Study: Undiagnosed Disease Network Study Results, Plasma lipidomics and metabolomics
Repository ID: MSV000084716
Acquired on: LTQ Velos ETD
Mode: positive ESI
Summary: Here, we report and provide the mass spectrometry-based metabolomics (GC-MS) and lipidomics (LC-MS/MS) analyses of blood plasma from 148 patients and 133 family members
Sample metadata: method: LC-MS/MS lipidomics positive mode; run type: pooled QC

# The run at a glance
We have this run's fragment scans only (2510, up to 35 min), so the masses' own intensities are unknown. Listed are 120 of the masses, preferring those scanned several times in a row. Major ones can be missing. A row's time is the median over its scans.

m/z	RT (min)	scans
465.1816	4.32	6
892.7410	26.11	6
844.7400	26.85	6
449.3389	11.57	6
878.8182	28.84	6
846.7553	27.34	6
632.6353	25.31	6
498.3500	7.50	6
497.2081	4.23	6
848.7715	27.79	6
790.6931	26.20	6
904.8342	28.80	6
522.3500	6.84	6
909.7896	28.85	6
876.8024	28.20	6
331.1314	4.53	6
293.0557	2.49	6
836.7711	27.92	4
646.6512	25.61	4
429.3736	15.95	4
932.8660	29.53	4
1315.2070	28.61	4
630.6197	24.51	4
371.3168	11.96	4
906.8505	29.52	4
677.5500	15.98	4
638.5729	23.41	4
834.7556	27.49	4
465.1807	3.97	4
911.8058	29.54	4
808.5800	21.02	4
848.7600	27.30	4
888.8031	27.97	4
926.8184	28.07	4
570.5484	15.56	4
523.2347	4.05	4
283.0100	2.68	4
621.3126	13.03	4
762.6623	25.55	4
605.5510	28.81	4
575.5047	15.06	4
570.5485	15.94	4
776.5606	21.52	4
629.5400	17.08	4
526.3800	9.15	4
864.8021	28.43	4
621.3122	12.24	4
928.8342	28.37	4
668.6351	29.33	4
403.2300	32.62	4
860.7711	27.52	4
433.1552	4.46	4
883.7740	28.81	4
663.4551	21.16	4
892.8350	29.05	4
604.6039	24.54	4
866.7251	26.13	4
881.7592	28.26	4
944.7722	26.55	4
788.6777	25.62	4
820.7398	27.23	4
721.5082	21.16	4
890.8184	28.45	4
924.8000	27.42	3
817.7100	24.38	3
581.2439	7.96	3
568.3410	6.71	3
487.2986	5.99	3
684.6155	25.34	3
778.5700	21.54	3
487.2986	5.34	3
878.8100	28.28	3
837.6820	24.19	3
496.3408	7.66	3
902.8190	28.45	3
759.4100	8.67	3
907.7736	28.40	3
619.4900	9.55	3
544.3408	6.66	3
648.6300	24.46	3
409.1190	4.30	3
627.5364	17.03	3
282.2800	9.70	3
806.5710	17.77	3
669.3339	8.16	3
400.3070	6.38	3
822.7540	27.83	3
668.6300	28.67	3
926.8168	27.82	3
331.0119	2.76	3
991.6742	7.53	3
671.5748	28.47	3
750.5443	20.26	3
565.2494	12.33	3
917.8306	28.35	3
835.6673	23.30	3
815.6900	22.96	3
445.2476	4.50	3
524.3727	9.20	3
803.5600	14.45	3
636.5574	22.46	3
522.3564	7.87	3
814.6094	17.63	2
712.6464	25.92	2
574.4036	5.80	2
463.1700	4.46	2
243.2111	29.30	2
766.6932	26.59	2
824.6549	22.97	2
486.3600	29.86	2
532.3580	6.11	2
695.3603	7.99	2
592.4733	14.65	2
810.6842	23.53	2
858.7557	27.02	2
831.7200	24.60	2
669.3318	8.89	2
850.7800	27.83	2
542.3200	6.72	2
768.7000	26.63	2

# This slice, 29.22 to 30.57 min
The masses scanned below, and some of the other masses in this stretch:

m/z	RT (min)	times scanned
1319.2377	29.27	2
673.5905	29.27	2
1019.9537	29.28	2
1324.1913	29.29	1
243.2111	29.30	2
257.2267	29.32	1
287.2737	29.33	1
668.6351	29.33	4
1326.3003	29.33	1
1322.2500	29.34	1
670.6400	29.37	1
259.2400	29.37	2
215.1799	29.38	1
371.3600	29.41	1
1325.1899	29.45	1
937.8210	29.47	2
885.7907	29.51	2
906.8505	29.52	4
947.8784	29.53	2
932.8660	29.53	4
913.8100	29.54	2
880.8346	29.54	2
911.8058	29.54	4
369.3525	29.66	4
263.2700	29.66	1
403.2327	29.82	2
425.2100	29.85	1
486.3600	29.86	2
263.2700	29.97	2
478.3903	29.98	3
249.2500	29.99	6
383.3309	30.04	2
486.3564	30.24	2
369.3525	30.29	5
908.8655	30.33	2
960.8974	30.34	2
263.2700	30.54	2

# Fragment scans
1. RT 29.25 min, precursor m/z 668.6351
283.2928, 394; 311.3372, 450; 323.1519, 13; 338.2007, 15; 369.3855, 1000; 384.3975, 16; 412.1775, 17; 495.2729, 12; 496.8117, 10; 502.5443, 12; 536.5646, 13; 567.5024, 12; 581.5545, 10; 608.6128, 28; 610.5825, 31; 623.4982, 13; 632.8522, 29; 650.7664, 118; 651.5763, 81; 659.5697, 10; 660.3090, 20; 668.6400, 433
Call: Best ion formula, uncertain: C45H82NO2+. This scan alone may not settle the call. Some main peaks are unassigned, so the spectrum may be mixed.

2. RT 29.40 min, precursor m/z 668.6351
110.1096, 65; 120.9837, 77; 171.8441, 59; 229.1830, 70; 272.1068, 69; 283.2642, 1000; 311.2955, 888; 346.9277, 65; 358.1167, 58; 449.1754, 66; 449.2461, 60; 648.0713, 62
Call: A weak lead: CE 18:1, C45H78O2, [M+NH4]+.
Peak assignments: 283.2642: C18H35O2+; 311.2955: C20H39O2+

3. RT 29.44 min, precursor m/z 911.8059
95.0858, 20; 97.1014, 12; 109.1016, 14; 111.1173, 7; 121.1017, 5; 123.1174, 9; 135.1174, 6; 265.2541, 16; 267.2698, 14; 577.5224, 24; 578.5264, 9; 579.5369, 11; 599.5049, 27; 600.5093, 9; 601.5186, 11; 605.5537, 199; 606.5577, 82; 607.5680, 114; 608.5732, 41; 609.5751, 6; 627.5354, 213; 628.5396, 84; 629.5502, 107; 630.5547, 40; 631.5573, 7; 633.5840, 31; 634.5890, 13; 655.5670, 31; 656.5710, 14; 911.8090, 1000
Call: Ion C57H108NaO6+, likely [M+Na]+ of C57H108O6; structure open. Likely class: Glycerolipids.
Peak assignments: 95.0858: C7H11+; 97.1014: C7H13+; 109.1016: C8H13+; 123.1174: C9H15+; 265.2541: C18H33O+; 267.2698: C18H35O+; 577.5224: C37H69O4+; 579.5369: C37H71O4+; 599.5049: C37H68NaO4+; 605.5537: C39H73O4+; 627.5354: C39H72NaO4+; 655.5670: C41H76NaO4+; 911.8090: precursor

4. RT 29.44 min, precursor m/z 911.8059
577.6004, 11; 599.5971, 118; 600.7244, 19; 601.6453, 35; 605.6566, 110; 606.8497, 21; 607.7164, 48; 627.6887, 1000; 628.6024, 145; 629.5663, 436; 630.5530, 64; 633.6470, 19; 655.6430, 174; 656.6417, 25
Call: Ion formula C57H108NaO6+; adduct and structure open. This scan alone may not settle the call.

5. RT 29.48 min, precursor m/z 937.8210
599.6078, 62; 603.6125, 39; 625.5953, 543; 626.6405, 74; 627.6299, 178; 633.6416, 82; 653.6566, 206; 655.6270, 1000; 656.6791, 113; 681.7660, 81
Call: Ion C59H110NaO6+, likely [M+Na]+ of C59H110O6; structure open. Likely class: Glycerolipids. This scan alone may not settle the call.
Peak assignments: 625.5953: C43H77O2+; 627.6299: C40H83O4+; 653.6566: C44H86NaO+; 655.6270: C41H83O5+

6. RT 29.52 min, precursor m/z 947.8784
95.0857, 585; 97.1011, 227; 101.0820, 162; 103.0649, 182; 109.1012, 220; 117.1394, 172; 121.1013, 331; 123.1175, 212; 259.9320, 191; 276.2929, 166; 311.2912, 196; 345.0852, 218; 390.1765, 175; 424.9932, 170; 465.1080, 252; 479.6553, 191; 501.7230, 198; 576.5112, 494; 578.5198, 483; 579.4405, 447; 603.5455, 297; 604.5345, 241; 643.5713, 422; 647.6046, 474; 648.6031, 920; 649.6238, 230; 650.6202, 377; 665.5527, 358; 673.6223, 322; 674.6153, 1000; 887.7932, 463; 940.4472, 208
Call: By mass alone: 123.1175 C9H15+, 121.1013 C9H13+, 117.1394 C6H17N2+, 109.1012 C8H13+, 101.0820 C3H9N4+, 97.1011 C7H13+, 95.0857 C7H11+.

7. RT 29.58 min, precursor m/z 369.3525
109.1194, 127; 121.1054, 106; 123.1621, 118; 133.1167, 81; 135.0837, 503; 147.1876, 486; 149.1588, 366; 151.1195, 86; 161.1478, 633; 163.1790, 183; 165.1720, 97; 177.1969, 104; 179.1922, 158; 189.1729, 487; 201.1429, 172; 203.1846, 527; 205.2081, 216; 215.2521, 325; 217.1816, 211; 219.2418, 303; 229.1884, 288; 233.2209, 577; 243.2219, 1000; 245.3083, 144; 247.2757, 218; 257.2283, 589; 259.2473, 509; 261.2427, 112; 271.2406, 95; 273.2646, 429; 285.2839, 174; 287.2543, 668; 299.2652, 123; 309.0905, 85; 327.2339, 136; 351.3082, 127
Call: Ion formula C27H45+; adduct and structure open. This scan alone may not settle the call. Some main peaks are unassigned, so the spectrum may be mixed.

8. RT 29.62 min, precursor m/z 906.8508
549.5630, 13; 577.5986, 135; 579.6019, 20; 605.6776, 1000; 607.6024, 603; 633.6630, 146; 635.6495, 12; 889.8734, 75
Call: Comes out with scan 3, and the two masses fit one molecule, C57H108O6, as [M+Na]+ there and [M+NH4]+ here. The ion is then C57H112NO6+.

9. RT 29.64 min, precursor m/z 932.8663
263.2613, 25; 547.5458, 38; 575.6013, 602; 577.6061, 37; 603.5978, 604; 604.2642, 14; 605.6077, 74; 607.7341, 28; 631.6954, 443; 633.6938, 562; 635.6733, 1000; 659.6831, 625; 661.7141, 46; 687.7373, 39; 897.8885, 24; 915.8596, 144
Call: Comes out with scan 5, and the two masses fit one molecule, C59H110O6, as [M+Na]+ there and [M+NH4]+ here. So this ion is probably C59H114NO6+.
Peak assignments: 633.6938: C44H89O+; 635.6733: C43H87O2+

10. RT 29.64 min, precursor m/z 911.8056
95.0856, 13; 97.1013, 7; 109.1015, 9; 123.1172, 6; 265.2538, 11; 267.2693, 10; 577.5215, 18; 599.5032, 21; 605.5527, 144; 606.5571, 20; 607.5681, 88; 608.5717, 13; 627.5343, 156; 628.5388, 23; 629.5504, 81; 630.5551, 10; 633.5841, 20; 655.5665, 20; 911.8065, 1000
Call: Ion C57H108NaO6+, likely [M+Na]+ of C57H108O6; structure open. Likely class: Glycerolipids.
Peak assignments: 95.0856: C7H11+; 97.1013: C7H13+; 109.1015: C8H13+; 265.2538: C18H33O+; 267.2693: C18H35O+; 577.5215: C37H69O4+; 599.5032: C37H68NaO4+; 605.5527: C39H73O4+; 627.5343: C39H72NaO4+; 655.5665: C41H76NaO4+; 911.8065: precursor

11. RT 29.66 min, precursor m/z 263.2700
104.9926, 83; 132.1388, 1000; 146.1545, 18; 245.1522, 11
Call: Best ion formula, uncertain: C14H35N2O2+.
Peak assignments: 132.1388: C7H18NO+

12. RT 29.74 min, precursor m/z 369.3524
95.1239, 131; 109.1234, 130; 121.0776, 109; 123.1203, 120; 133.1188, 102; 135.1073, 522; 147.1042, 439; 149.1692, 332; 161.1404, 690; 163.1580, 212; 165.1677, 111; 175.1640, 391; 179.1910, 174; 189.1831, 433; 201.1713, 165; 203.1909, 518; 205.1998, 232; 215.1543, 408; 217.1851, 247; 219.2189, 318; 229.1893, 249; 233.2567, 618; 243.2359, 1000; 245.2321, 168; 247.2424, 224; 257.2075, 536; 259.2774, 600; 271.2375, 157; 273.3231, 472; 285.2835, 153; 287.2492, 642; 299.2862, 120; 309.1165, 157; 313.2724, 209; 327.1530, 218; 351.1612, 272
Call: Best ion formula, uncertain: C27H45+. This scan alone may not settle the call. Some main peaks are unassigned, so the spectrum may be mixed.

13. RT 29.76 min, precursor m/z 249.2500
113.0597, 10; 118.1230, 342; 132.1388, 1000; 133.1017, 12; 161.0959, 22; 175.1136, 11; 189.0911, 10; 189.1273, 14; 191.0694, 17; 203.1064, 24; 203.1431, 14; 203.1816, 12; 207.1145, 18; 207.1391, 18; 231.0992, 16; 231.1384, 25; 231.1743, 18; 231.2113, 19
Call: Unknown.

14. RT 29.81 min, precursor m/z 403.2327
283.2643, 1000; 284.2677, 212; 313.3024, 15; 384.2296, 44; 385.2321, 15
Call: Best ion formula, uncertain: C20H35O8+.

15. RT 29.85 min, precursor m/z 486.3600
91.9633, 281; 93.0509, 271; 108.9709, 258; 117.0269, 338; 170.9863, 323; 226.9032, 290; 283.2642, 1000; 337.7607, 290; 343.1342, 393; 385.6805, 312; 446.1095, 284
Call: Best ion formula, uncertain: C30H48NO4+. This scan alone may not settle the call.

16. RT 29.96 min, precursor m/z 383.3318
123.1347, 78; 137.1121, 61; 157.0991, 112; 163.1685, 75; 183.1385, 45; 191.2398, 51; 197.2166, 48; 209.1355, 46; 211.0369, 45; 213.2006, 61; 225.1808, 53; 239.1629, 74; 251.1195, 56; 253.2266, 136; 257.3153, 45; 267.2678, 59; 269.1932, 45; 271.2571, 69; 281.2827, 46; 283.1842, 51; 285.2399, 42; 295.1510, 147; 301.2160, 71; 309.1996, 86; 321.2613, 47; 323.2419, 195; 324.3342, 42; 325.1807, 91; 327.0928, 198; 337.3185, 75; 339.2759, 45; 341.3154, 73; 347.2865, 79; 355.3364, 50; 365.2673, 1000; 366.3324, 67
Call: Best ion formula, uncertain: C27H43O+. This scan alone may not settle the call.

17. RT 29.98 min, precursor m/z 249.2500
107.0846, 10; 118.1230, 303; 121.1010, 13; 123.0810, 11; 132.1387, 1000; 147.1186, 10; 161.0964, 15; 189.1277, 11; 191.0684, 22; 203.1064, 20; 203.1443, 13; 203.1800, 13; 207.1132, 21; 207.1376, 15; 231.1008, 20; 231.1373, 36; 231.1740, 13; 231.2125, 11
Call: Unassigned.

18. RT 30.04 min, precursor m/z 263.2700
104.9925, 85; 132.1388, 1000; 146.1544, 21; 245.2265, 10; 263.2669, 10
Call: Best ion formula, uncertain: C14H35N2O2+.
Peak assignments: 132.1388: C7H18NO+

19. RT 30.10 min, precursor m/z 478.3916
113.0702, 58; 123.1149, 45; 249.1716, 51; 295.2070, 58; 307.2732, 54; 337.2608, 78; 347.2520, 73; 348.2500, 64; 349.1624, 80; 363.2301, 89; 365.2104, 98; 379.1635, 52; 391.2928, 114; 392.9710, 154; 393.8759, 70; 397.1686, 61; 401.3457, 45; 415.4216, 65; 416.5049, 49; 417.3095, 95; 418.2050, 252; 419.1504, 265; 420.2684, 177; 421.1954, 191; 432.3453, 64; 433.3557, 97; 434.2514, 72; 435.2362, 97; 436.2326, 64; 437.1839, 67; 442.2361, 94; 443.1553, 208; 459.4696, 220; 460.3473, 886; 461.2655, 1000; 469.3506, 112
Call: Best ion formula, uncertain: C29H52NO4+. This scan alone may not settle the call.

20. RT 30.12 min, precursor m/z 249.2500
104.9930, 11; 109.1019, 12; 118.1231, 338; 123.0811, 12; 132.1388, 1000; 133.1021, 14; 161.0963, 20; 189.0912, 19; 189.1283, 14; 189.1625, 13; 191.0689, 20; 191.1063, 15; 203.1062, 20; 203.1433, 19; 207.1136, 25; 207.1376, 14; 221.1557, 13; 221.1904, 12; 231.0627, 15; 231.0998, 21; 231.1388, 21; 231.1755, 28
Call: Not annotated.

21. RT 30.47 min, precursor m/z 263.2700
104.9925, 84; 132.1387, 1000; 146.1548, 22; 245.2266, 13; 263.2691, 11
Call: Best ion formula, uncertain: C14H35N2O2+.
Peak assignments: 132.1387: C7H18NO+; 263.2691: precursor

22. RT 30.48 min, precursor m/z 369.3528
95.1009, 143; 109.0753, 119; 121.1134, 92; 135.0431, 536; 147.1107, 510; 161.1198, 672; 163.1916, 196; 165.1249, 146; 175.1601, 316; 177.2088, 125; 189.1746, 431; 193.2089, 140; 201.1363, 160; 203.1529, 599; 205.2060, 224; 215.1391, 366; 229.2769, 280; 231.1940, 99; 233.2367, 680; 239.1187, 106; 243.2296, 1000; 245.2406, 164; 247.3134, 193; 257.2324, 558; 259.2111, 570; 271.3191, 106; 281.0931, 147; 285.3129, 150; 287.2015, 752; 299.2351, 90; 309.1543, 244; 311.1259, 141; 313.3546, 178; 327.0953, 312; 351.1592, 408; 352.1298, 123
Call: Best ion formula, uncertain: C27H45+. This scan alone may not settle the call.

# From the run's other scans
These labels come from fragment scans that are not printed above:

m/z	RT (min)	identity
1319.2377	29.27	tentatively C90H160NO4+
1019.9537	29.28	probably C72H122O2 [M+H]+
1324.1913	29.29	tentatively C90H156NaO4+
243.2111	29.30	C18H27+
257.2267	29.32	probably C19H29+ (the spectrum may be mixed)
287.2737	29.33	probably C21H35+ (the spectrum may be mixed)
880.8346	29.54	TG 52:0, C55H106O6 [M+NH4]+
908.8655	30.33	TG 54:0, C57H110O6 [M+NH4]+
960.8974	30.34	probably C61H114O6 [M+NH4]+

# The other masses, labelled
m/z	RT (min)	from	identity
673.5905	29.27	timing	probably [M+Na]+ of the molecule that gives 668.6351 (tentatively CE 18:1)
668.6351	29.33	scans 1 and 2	tentatively CE 18:1, C45H78O2 [M+NH4]+
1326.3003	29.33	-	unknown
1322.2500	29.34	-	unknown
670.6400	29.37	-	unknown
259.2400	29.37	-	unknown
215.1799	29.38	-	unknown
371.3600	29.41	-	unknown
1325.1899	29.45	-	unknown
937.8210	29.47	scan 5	probably C59H110O6 [M+Na]+
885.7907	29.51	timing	probably [M+Na]+ of the molecule that gives 880.8346 (TG 52:0)
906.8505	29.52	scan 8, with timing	probably [M+NH4]+ of the molecule that gives 911.8058 (C57H108O6)
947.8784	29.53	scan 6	unknown
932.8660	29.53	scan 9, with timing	probably [M+NH4]+ of the molecule that gives 937.8210 (C59H110O6)
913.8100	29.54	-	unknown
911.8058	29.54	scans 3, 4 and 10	probably C57H108O6 [M+Na]+
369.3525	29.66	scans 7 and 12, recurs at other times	probably C27H45+ (the spectrum may be mixed) (perhaps background, or a peak's tail)
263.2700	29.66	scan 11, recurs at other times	tentatively C14H35N2O2+ (perhaps background, or a peak's tail)
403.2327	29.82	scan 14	tentatively C20H35O8+
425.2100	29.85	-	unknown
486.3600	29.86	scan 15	tentatively C30H48NO4+
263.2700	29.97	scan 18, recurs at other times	tentatively C14H35N2O2+ (perhaps background, or a peak's tail)
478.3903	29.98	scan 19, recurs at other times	tentatively C29H52NO4+ (perhaps background, or a peak's tail)
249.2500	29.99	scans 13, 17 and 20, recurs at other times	unknown (perhaps background, or a peak's tail)
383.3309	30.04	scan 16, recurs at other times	tentatively C27H43O+ (perhaps background, or a peak's tail)
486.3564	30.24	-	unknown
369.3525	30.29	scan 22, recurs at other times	tentatively C27H45+ (perhaps background, or a peak's tail)
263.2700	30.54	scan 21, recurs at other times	tentatively C14H35N2O2+ (perhaps background, or a peak's tail)

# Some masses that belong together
- At 29.33 min, 2 masses probably come from one molecule, tentatively CE 18:1 (C45H78O2): 668.6351 [M+NH4]+ and 673.5905 [M+Na]+.
- At 29.47 min, 2 masses probably come from one molecule, C59H110O6: 937.8210 [M+Na]+ and 932.8660 [M+NH4]+.
- At 29.54 min, 2 masses probably come from one molecule, TG 52:0 (C55H106O6): 880.8346 [M+NH4]+ and 885.7907 [M+Na]+.
- At 29.54 min, 2 masses probably come from one molecule, C57H108O6: 911.8058 [M+Na]+ and 906.8505 [M+NH4]+.